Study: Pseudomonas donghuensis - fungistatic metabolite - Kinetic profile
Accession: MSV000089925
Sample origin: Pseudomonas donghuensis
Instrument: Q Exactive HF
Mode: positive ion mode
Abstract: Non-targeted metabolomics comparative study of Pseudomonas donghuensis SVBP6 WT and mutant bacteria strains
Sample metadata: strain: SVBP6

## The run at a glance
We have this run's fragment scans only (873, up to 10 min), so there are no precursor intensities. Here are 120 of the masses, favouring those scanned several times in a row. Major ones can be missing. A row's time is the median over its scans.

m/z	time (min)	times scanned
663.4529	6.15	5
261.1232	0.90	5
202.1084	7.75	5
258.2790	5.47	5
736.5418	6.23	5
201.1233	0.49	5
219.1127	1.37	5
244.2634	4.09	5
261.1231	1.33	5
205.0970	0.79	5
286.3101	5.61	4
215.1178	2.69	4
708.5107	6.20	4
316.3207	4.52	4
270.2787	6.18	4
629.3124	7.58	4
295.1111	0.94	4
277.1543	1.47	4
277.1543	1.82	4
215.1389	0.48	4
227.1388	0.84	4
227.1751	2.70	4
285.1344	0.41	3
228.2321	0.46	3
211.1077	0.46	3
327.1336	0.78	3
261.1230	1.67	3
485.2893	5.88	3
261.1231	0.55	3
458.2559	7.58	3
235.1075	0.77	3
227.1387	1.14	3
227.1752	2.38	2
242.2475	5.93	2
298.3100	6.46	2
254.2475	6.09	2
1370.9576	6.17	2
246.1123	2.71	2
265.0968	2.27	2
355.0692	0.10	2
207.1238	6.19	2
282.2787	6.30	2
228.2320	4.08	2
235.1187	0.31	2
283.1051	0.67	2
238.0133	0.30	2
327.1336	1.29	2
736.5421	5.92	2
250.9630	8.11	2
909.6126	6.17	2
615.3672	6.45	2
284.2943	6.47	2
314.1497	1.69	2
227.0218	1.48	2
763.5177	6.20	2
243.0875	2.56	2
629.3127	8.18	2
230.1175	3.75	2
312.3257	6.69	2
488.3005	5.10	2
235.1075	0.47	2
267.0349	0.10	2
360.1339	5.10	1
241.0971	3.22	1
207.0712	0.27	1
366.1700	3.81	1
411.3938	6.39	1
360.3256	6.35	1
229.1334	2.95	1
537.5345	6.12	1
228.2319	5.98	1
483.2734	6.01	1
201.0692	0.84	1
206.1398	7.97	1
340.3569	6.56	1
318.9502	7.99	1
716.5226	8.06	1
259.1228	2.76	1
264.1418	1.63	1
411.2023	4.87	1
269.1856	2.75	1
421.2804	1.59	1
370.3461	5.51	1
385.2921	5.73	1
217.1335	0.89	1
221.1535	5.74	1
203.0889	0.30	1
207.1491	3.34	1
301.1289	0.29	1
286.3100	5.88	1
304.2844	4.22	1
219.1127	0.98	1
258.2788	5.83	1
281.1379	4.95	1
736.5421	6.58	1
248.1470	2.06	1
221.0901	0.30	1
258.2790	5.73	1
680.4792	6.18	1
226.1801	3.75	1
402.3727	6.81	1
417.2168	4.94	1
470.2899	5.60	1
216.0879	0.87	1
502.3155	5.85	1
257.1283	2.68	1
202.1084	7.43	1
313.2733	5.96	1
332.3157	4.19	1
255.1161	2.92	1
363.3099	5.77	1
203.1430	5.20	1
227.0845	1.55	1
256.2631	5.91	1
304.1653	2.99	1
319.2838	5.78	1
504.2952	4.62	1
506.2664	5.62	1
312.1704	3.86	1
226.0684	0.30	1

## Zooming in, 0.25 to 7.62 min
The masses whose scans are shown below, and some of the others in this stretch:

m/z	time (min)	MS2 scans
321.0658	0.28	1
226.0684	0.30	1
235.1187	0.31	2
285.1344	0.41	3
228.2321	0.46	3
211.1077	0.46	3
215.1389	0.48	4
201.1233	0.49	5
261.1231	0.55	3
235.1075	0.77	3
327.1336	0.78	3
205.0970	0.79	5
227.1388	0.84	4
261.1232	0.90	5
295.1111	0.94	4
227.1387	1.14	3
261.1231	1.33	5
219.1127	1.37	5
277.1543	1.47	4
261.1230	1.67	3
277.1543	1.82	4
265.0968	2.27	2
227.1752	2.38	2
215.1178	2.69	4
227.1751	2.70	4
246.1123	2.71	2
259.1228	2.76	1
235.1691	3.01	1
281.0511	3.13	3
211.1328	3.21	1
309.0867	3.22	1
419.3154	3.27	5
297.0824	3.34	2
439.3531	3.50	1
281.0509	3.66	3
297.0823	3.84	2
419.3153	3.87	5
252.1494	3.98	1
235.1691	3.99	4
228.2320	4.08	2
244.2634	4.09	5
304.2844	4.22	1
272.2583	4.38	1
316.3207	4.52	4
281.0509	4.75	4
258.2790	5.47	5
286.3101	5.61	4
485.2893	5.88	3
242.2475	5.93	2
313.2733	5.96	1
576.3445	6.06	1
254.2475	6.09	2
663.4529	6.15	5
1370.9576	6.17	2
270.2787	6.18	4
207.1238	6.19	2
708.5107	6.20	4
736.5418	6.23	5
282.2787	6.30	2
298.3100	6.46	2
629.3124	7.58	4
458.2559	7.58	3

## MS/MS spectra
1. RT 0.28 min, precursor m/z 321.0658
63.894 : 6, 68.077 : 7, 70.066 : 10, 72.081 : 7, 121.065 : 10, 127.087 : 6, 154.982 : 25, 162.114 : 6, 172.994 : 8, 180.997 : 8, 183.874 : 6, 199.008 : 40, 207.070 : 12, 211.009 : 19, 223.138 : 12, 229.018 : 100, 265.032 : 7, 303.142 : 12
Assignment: By mass alone: 121.065 C8H9O+, 72.081 C4H10N+, 70.066 C4H8N+.

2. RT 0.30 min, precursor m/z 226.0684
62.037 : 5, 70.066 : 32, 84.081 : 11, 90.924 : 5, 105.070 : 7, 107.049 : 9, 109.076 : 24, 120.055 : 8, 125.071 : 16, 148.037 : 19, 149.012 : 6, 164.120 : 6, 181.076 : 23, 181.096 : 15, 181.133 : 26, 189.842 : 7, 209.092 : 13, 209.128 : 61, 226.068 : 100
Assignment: By mass alone: 120.055 C6H6N3+, 84.081 C5H10N+, 70.066 C4H8N+.

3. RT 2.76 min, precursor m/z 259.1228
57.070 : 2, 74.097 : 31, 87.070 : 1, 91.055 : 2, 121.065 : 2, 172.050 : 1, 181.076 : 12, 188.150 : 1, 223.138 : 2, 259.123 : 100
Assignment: Ion C18H15N2+, likely [M+H]+ of C18H14N2; structure open.

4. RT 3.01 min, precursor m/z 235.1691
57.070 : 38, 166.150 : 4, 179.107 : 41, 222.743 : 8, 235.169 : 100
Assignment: [M+H]+ of C15H22O2; a weak lead is 3,5-Ditert-butyl-4-hydroxybenzaldehyde, CC(C)(C)c1cc(C=O)cc(C(C)(C)C)c1O or something close to it.
Assigned peaks:
235.169 C15H23O2+ (precursor)
179.107 C11H15O2+
57.070 C4H9+
Candidates for C15H22O2 [M+H]+, with the chance of each:
3,5-Ditert-butyl-4-hydroxybenzaldehyde, CC(C)(C)c1cc(C=O)cc(C(C)(C)C)c1O 47%
3,5-Di-tert-butylsalicylaldehyde, CC(C)(C)c1cc(C=O)c(O)c(C(C)(C)C)c1 9%
not listed 44%

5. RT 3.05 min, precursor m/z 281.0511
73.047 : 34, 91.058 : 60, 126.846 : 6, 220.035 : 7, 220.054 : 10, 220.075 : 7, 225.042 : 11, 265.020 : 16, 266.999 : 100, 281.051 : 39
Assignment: Likely siloxane background ion.

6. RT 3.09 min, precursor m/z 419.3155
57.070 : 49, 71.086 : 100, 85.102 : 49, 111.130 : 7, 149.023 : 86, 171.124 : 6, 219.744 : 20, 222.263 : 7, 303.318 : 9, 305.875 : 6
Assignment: Ion C26H43O4+, likely [M+H]+ of C26H42O4; structure open. Likely class: Benzene and substituted derivatives.
Assigned peaks:
149.023 C8H5O3+
85.102 C6H13+
71.086 C5H11+
57.070 C4H9+

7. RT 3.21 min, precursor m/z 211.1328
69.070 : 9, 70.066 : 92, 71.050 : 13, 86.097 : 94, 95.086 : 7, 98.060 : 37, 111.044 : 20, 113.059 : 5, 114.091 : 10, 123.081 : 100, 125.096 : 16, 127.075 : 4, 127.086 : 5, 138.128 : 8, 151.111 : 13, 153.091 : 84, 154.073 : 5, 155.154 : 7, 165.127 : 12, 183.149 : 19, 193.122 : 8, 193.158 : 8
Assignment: Losses from the precursor: CH2O2 to 165.127, C2H4O2 to 151.111. By mass alone: 165.127 C11H17O+, 151.111 C10H15O+, 138.128 C9H16N+, 125.096 C8H13O+, 123.081 C8H11O+, 111.044 C6H7O2+, 95.086 C7H11+, 86.097 C5H12N+, 69.070 C5H9+.

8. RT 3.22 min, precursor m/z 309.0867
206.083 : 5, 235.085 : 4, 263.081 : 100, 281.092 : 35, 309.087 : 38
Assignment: [M+H]+ of C17H12N2O4, probably Flazin, O=C(O)c1cc2c([nH]c3ccccc32)c(-c2ccc(CO)o2)n1.
Assigned peaks:
309.087 C17H13N2O4+ (precursor)
281.092 C16H13N2O3+
263.081 C16H11N2O2+
Candidates for C17H12N2O4 [M+H]+, with the chance of each:
Flazin, O=C(O)c1cc2c([nH]c3ccccc32)c(-c2ccc(CO)o2)n1 76%
not listed 24%

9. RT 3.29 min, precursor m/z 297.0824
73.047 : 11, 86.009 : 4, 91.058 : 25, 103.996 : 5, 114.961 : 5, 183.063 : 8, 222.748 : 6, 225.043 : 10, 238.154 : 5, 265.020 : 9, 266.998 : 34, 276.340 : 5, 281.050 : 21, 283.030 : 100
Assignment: Likely iron adduct ion: FeC10H25O4S+.

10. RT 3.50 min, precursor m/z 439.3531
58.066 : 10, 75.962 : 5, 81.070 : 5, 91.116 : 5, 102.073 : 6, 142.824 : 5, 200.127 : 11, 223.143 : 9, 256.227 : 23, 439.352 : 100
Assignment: Best ion formula, uncertain: C25H47N2O4+.
Assigned peaks:
439.352 C25H47N2O4+ (precursor)
256.227 C15H30NO2+
223.143 C12H19N2O2+
200.127 C10H18NO3+
81.070 C6H9+
58.066 C3H8N+
Candidates for C25H46N2O4 [M+H]+, with the chance of each:
CC1(C)CC2(CC(C)(C)N1)OC1(CCCCCCCCCCC1)N(CC(O)CO)C2=O 46%
not listed 54%

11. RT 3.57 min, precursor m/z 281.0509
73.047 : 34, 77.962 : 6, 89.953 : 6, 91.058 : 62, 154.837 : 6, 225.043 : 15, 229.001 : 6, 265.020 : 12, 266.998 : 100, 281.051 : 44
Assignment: Likely siloxane background ion.

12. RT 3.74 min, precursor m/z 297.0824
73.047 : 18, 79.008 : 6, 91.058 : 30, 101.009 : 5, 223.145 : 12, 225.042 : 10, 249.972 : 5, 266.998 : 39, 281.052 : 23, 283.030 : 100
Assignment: Likely iron adduct ion: FeC10H25O4S+.

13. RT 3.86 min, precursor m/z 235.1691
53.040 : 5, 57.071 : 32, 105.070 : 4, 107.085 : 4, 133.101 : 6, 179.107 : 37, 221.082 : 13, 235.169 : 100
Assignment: [M+H]+ of C15H22O2, probably 3,5-Ditert-butyl-4-hydroxybenzaldehyde, CC(C)(C)c1cc(C=O)cc(C(C)(C)C)c1O.
Assigned peaks:
235.169 C15H23O2+ (precursor)
179.107 C11H15O2+ from *c1cc(C=O)cc(C(C)(C)C)c1O
133.101 C10H13+
107.085 C8H11+
105.070 C8H9+
57.071 C4H9+ from *C(C)(C)C
Candidates for C15H22O2 [M+H]+, with the chance of each:
3,5-Ditert-butyl-4-hydroxybenzaldehyde, CC(C)(C)c1cc(C=O)cc(C(C)(C)C)c1O 85%
3,5-Di-tert-butylsalicylaldehyde, CC(C)(C)c1cc(C=O)c(O)c(C(C)(C)C)c1 6%
not listed 9%

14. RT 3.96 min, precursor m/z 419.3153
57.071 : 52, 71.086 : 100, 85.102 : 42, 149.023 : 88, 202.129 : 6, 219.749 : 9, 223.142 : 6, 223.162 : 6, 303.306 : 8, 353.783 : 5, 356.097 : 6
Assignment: Ion C26H43O4+, likely [M+H]+ of C26H42O4; structure open. Likely class: Benzene and substituted derivatives.
Assigned peaks:
149.023 C8H5O3+
85.102 C6H13+
71.086 C5H11+
57.071 C4H9+

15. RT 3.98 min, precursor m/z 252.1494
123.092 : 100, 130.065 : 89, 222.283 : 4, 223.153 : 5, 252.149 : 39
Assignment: Ion C16H18N3+, likely [M+H]+ of C16H17N3; structure open. Likely class: Indoles and derivatives.
Assigned peaks:
252.149 C16H18N3+ (precursor)
130.065 C9H8N+
123.092 C7H11N2+

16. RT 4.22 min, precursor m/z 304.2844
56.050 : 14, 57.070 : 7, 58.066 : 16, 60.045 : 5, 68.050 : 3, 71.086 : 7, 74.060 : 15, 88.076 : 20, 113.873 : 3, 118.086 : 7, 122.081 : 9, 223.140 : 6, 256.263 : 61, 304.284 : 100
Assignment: [M+H]+ of C17H37NO3; a weak lead is N,N-bis(2-hydroxyethyl)tridecan-1-amine oxide, CCCCCCCCCCCCC[N+]([O-])(CCO)CCO or something close to it. Likely class: Organonitrogen compounds.
Assigned peaks:
304.284 C17H38NO3+ (precursor)
256.263 C16H34NO+
122.081 C4H12NO3+
118.086 C5H12NO2+
88.076 C4H10NO+
74.060 C3H8NO+
71.086 C5H11+
68.050 C4H6N+
60.045 C2H6NO+
58.066 C3H8N+
57.070 C4H9+
56.050 C3H6N+

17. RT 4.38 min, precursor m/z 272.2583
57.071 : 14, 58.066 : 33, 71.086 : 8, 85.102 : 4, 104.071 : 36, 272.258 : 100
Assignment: Likely 2-(Dodecyldimethylammonio)acetate, CCCCCCCCCCCC[N+](C)(C)CC(=O)[O-] or a close isomer (C16H33NO2, [M+H]+). Likely class: Carboxylic acids and derivatives.
Assigned peaks:
272.258 C16H34NO2+ (precursor)
104.071 C4H10NO2+
85.102 C6H13+
71.086 C5H11+
58.066 C3H8N+
57.071 C4H9+

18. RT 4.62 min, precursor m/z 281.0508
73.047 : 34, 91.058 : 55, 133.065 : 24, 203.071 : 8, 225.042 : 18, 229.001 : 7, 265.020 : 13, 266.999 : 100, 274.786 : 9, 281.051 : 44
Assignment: Likely siloxane background ion.

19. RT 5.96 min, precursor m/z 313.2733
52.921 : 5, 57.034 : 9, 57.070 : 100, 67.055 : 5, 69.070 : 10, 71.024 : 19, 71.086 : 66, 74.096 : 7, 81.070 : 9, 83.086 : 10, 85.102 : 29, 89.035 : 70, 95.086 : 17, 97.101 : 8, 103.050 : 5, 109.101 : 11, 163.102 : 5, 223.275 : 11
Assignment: Probably MG 16:0, C19H38O4, as [M+H-H2O]+.
Assigned peaks:
109.101 C8H13+
97.101 C7H13+
95.086 C7H11+
85.102 C6H13+
83.086 C6H11+
81.070 C6H9+
71.086 C5H11+
69.070 C5H9+
67.055 C5H7+
57.070 C4H9+
57.034 C3H5O+

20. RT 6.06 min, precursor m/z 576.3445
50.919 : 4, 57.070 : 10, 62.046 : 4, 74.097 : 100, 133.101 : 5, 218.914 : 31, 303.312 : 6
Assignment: By mass alone: 133.101 C10H13+, 74.097 C4H12N+.

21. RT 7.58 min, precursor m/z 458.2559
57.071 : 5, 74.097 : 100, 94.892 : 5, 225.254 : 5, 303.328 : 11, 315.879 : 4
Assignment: By mass alone: 74.097 C4H12N+. Tentative formulas, best first: C23H40NO6S+, score 0.11.

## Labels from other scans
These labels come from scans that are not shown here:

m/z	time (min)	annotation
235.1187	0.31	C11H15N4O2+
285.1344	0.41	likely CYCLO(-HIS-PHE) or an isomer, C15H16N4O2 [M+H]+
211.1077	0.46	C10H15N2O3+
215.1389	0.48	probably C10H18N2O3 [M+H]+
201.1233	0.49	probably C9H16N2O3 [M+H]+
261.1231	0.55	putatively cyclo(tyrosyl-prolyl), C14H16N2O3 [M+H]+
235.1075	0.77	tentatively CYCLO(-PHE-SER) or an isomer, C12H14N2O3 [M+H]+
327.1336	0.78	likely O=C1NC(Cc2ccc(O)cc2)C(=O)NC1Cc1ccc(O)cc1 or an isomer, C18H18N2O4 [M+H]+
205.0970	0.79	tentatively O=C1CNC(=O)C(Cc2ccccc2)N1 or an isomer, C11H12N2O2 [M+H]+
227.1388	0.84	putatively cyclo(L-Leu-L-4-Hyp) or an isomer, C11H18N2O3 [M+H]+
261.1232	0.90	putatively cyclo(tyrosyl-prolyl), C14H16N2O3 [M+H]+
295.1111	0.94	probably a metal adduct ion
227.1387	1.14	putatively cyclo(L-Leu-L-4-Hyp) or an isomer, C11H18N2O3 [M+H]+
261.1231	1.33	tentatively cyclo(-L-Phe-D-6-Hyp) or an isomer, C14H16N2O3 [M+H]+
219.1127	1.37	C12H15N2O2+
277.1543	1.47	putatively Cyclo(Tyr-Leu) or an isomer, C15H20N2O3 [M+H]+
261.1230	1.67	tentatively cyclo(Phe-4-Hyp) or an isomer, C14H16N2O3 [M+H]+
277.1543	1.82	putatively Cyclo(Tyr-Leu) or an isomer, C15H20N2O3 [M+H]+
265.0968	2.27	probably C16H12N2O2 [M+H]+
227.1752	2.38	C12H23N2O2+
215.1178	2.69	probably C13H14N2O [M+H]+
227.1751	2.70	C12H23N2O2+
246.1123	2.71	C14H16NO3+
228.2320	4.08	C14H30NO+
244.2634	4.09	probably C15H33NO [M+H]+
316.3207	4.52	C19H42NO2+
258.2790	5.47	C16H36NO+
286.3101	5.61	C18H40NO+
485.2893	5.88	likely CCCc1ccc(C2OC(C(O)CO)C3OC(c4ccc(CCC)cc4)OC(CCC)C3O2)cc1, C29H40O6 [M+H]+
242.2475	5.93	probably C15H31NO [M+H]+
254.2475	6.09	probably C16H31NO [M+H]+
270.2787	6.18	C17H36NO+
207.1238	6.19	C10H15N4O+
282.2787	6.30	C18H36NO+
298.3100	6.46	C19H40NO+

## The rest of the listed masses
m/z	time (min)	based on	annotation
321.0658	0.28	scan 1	no label
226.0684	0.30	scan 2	no label
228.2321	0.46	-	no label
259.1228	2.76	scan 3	probably C18H14N2 [M+H]+
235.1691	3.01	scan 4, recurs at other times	tentatively 3,5-Ditert-butyl-4-hydroxybenzaldehyde or an isomer, C15H22O2 [M+H]+, usually a lab contaminant (perhaps background, or a peak's tail)
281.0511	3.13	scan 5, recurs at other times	probably a siloxane background ion (perhaps background, or a peak's tail)
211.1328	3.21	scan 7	no label
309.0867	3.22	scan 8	likely Flazin, C17H12N2O4 [M+H]+
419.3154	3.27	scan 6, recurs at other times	probably C26H42O4 [M+H]+ (perhaps background, or a peak's tail)
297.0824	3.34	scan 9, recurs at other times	probably an iron adduct ion (perhaps background, or a peak's tail)
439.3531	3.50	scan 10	tentatively C25H47N2O4+
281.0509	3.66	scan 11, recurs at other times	probably a siloxane background ion (perhaps background, or a peak's tail)
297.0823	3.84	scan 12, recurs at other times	probably an iron adduct ion (perhaps background, or a peak's tail)
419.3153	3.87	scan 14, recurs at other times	probably C26H42O4 [M+H]+ (perhaps background, or a peak's tail)
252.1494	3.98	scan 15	probably C16H17N3 [M+H]+
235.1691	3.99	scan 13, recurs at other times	likely 3,5-Ditert-butyl-4-hydroxybenzaldehyde, C15H22O2 [M+H]+, usually a lab contaminant (perhaps background, or a peak's tail)
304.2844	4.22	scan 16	tentatively N,N-bis(2-hydroxyethyl)tridecan-1-amine oxide or an isomer, C17H37NO3 [M+H]+, usually a lab contaminant
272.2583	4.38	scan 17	likely 2-(Dodecyldimethylammonio)acetate or an isomer, C16H33NO2 [M+H]+, usually a lab contaminant
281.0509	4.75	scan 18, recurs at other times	probably a siloxane background ion (perhaps background, or a peak's tail)
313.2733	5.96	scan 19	likely MG 16:0, C19H38O4 [M+H-H2O]+
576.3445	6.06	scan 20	no label
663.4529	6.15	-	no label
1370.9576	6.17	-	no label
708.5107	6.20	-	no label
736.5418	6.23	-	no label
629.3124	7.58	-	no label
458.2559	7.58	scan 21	no label